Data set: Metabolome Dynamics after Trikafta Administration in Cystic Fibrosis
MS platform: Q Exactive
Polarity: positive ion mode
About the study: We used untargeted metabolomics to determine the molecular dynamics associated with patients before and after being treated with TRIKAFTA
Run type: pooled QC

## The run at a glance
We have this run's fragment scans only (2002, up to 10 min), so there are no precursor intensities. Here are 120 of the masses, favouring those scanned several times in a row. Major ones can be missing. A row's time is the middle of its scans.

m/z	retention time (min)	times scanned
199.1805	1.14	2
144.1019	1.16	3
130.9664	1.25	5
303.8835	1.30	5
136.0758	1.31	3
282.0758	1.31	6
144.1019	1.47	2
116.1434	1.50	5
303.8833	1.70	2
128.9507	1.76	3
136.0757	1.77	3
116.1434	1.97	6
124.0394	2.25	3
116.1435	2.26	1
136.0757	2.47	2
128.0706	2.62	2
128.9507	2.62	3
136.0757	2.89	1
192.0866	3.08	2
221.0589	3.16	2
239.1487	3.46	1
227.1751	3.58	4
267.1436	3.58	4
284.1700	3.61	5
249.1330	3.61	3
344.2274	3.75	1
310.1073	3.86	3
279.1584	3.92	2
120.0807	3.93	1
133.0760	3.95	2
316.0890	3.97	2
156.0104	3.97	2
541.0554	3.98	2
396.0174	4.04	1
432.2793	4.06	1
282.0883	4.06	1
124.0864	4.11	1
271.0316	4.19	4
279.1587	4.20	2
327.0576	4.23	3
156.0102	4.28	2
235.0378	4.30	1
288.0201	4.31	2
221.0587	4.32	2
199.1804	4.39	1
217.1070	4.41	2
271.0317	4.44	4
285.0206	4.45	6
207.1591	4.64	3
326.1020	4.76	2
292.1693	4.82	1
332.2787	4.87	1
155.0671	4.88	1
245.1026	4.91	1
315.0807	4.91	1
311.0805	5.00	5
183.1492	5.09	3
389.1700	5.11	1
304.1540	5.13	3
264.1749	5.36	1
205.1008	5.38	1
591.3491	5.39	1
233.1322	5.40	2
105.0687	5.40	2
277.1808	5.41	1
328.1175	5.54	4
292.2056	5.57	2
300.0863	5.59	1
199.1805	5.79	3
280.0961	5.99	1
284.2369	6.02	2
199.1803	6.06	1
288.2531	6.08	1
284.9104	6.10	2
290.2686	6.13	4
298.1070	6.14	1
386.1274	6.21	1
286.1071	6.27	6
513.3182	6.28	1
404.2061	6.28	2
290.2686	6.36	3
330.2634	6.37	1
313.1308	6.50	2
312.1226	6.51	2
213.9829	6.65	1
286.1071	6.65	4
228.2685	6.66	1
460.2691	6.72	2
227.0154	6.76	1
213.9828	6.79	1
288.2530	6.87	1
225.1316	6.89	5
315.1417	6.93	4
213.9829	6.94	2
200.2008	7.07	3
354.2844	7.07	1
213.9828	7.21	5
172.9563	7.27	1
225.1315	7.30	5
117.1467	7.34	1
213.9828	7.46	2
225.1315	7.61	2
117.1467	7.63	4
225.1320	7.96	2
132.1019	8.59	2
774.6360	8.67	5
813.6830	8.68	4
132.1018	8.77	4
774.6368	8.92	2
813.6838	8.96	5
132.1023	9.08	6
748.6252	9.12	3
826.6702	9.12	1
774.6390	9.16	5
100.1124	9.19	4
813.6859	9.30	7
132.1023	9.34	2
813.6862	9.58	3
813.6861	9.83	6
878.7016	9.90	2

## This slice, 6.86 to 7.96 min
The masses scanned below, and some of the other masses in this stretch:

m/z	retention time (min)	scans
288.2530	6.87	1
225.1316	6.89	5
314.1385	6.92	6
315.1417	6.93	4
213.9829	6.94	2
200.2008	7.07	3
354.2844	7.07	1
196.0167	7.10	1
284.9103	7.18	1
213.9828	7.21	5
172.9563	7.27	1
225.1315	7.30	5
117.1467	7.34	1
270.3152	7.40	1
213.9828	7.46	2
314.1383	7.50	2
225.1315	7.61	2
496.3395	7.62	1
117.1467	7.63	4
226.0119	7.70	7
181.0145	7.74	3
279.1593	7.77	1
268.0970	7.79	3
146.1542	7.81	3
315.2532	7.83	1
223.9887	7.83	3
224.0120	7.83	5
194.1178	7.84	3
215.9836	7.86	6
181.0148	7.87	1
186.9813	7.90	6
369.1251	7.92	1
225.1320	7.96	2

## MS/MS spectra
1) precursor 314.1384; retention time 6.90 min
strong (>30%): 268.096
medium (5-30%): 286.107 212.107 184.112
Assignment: [M+H]+ of C18H19NO4: Coumarin 314, CCOC(=O)c1cc2cc3c4c(c2oc1=O)CCCN4CCC3.
Peaks:
286.107: C16H16NO4+ (loss of C2H4)
268.096: C16H14NO3+ (loss of C2H6O)
212.107: C14H14NO+
184.112: C13H14N+
Ranked candidates for C18H19NO4 [M+H]+:
90% Coumarin 314, CCOC(=O)c1cc2cc3c4c(c2oc1=O)CCCN4CCC3
10% something else

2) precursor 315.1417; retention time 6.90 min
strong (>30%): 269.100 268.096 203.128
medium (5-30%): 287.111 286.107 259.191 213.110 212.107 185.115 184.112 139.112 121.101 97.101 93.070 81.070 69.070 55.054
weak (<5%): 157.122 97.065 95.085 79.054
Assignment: Ion formula C18H20NO4+; adduct and structure open. What was isolated is the M+1 isotope of that ion.

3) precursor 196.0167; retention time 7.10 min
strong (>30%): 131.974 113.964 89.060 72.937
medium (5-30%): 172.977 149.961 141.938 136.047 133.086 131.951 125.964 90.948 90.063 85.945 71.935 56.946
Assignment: Likely inorganic or metal-containing ion.

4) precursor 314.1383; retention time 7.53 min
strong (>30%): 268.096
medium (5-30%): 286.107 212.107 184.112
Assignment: [M+H]+ of C18H19NO4: Coumarin 314, CCOC(=O)c1cc2cc3c4c(c2oc1=O)CCCN4CCC3.
Peaks:
286.107: C16H16NO4+ (loss of C2H4)
268.096: C16H14NO3+ (loss of C2H6O)
212.107: C14H14NO+
184.112: C13H14N+
Ranked candidates for C18H19NO4 [M+H]+:
90% Coumarin 314, CCOC(=O)c1cc2cc3c4c(c2oc1=O)CCCN4CCC3
10% something else

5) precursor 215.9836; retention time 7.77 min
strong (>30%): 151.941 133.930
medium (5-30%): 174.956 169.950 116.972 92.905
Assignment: Likely inorganic or metal-containing ion.

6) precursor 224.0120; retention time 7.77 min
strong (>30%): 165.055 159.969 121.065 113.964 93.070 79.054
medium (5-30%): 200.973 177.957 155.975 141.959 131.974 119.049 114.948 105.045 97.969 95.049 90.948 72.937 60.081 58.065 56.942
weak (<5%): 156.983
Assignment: Likely inorganic or metal-containing ion. This scan alone may not settle the call.

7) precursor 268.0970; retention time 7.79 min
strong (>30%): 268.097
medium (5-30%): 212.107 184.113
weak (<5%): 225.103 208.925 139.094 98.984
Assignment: Tentative composition C16H14NO3+. May be an in-source fragment.
Peaks:
268.097: precursor
212.107: C14H14NO+ (loss of C2O2)
184.113: C13H14N+ (loss of C3O3)

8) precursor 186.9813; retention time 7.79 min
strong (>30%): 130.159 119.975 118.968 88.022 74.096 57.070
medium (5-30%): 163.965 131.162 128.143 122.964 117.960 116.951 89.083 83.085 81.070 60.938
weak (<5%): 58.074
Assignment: No annotation.

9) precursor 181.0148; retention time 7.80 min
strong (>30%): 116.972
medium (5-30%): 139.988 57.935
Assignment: Likely inorganic or metal-containing ion.

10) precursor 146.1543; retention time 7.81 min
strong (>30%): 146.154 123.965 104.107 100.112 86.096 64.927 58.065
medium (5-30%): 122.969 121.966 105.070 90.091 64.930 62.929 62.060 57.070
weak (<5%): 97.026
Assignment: Ion C8H20NO+, likely [M+H]+ of C8H19NO; structure open.
Peaks:
146.154: precursor
104.107: C5H14NO+ (loss of C3H6)
100.112: C6H14N+ (loss of C2H6O)
90.091: C4H12NO+ (loss of C4H8)
86.096: C5H12N+ (loss of C3H8O)
62.060: C2H8NO+ (loss of C6H12)
58.065: C3H8N+ (loss of C5H12O)
57.070: C4H9+ (loss of C4H11NO)
Ranked candidates for C8H19NO [M+H]+:
16% CCCC[N+](C)([O-])CCC (in silico)
7% N-ethyl-N-propylpropan-1-amine oxide, CCC[N+]([O-])(CC)CCC
77% something else

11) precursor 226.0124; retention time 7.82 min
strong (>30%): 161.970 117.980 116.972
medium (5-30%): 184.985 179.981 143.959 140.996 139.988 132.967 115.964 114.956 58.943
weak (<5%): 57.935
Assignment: Likely inorganic or metal-containing ion.

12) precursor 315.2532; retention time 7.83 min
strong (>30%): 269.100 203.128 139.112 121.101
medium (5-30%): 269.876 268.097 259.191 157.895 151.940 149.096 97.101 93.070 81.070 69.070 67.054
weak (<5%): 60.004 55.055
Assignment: Likely Dibutyl sebacate, CCCCOC(=O)CCCCCCCCC(=O)OCCCC (C18H34O4, [M+H]+). Likely class: Fatty Acyls.
Peaks:
203.128: C10H19O4+
149.096: C10H13O+
139.112: C9H15O+
121.101: C9H13+
97.101: C7H13+
93.070: C7H9+
81.070: C6H9+
69.070: C5H9+
67.054: C5H7+
55.055: C4H7+
Ranked candidates for C18H34O4 [M+H]+:
70% Dibutyl sebacate, CCCCOC(=O)CCCCCCCCC(=O)OCCCC
6% 1-O-butyl 10-O-(2-methylpropyl) decanedioate, CCCCOC(=O)CCCCCCCCC(=O)OCC(C)C
24% something else

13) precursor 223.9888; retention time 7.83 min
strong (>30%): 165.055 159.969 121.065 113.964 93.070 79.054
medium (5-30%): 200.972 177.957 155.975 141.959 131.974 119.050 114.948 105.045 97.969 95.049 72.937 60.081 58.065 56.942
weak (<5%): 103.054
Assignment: Likely inorganic or metal-containing ion.

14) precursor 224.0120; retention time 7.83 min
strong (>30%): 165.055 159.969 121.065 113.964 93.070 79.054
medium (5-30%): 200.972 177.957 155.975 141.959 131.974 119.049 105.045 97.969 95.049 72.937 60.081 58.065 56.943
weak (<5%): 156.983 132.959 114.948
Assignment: Likely inorganic or metal-containing ion. This scan alone may not settle the call.

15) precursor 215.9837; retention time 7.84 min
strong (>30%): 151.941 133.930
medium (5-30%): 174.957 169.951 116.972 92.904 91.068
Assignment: Likely inorganic or metal-containing ion.

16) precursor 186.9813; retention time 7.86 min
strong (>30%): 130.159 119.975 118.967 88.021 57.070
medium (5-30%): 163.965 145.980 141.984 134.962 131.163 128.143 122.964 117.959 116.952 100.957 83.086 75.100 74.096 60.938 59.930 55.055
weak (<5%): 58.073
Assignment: Neutral losses: CH2O2 + H2O to 122.964.

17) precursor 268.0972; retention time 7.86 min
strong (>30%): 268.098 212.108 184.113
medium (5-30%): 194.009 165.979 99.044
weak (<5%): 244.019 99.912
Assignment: Tentative composition C16H14NO3+. This scan alone may not settle the call.
Peaks:
268.098: precursor
212.108: C14H14NO+ (loss of C2O2)
184.113: C13H14N+ (loss of C3O3)
99.044: C5H7O2+

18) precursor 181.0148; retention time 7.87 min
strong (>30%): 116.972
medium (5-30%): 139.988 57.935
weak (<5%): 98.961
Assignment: Likely inorganic or metal-containing ion.

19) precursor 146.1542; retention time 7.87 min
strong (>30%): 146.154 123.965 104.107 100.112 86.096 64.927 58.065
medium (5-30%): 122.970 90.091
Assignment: Ion C8H20NO+, likely [M+H]+ of C8H19NO; structure open.
Peaks:
146.154: precursor
104.107: C5H14NO+ (loss of C3H6)
100.112: C6H14N+ (loss of C2H6O)
90.091: C4H12NO+ (loss of C4H8)
86.096: C5H12N+ (loss of C3H8O)
58.065: C3H8N+ (loss of C5H12O)
Ranked candidates for C8H19NO [M+H]+:
16% CCCC[N+](C)([O-])CCC (in silico)
7% N-ethyl-N-propylpropan-1-amine oxide, CCC[N+]([O-])(CC)CCC
77% something else

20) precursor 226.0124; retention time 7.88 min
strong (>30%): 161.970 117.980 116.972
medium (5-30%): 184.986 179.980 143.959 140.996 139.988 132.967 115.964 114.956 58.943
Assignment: Likely inorganic or metal-containing ion.

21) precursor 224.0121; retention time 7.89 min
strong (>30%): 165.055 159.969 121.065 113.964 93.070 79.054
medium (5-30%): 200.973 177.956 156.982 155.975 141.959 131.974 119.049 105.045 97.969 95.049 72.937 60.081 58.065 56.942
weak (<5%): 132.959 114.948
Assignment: Likely inorganic or metal-containing ion. This scan alone may not settle the call.

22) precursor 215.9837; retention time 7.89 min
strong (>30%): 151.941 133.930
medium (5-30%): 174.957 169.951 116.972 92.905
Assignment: Likely inorganic or metal-containing ion.

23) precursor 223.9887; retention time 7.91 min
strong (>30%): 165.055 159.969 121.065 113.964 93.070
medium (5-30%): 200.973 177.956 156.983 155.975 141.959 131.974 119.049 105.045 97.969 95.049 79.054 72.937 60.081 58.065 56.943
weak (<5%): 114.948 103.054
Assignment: Likely inorganic or metal-containing ion.

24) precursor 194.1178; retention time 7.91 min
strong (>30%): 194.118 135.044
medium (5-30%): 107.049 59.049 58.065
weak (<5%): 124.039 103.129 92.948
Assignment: Tentatively (4-carboxyphenyl)methyl-trimethylazanium, C[N+](C)(C)Cc1ccc(C(=O)O)cc1 (C11H16NO2, [M]+).
Peaks:
194.118: precursor
135.044: C8H7O2+ (loss of C3H9N)
124.039: C6H6NO2+ (loss of C5H10)
107.049: C7H7O+ (loss of C4H9NO)
59.049: C3H7O+
58.065: C3H8N+
Ranked candidates for C11H16NO2 [M]+:
57% (4-carboxyphenyl)methyl-trimethylazanium, C[N+](C)(C)Cc1ccc(C(=O)O)cc1
6% (3-carboxyphenyl)methyl-trimethylazanium, C[N+](C)(C)Cc1cccc(C(=O)O)c1
37% something else

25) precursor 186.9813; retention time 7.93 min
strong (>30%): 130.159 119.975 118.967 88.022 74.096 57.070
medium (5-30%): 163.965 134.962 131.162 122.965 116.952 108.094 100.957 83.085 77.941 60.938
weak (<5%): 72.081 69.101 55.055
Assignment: Neutral losses: CH2O2 + H2O to 122.965.

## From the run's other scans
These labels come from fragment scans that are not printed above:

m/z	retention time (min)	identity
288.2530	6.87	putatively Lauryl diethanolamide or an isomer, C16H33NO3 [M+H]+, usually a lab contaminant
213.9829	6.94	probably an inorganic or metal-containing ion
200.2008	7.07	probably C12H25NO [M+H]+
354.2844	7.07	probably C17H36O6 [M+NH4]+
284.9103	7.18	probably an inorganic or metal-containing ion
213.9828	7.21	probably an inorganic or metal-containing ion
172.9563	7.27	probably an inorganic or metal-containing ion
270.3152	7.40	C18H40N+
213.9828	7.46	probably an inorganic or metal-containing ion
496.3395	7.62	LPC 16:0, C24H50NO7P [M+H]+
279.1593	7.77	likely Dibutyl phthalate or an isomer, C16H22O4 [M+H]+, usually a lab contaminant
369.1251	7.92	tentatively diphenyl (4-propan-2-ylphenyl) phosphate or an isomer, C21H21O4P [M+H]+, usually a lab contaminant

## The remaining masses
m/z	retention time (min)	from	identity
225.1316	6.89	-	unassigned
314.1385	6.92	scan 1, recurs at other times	Coumarin 314, C18H19NO4 [M+H]+, usually a lab contaminant (perhaps background, or a peak's tail)
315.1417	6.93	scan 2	perhaps an isotope peak of C18H20NO4+
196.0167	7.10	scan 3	probably an inorganic or metal-containing ion
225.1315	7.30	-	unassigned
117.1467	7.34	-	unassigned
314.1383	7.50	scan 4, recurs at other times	Coumarin 314, C18H19NO4 [M+H]+, usually a lab contaminant (perhaps background, or a peak's tail)
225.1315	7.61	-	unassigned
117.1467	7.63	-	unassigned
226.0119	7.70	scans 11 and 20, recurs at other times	probably an inorganic or metal-containing ion (perhaps background, or a peak's tail)
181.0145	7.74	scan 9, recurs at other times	probably an inorganic or metal-containing ion (perhaps background, or a peak's tail)
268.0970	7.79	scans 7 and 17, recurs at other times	tentatively C16H14NO3+ (perhaps background, or a peak's tail)
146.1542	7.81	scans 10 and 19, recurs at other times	probably C8H19NO [M+H]+ (perhaps background, or a peak's tail)
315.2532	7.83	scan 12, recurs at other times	likely Dibutyl sebacate, C18H34O4 [M+H]+, usually a lab contaminant (perhaps background, or a peak's tail)
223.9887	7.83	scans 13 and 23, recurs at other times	probably an inorganic or metal-containing ion (perhaps background, or a peak's tail)
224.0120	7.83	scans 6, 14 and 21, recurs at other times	probably an inorganic or metal-containing ion (perhaps background, or a peak's tail)
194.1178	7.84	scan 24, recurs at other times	tentatively (4-carboxyphenyl)methyl-trimethylazanium, C11H16NO2 [M]+, usually a lab contaminant (perhaps background, or a peak's tail)
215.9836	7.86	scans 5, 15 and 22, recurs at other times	probably an inorganic or metal-containing ion (perhaps background, or a peak's tail)
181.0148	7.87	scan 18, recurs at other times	probably an inorganic or metal-containing ion (perhaps background, or a peak's tail)
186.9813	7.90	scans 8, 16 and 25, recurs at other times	unassigned (perhaps background, or a peak's tail)
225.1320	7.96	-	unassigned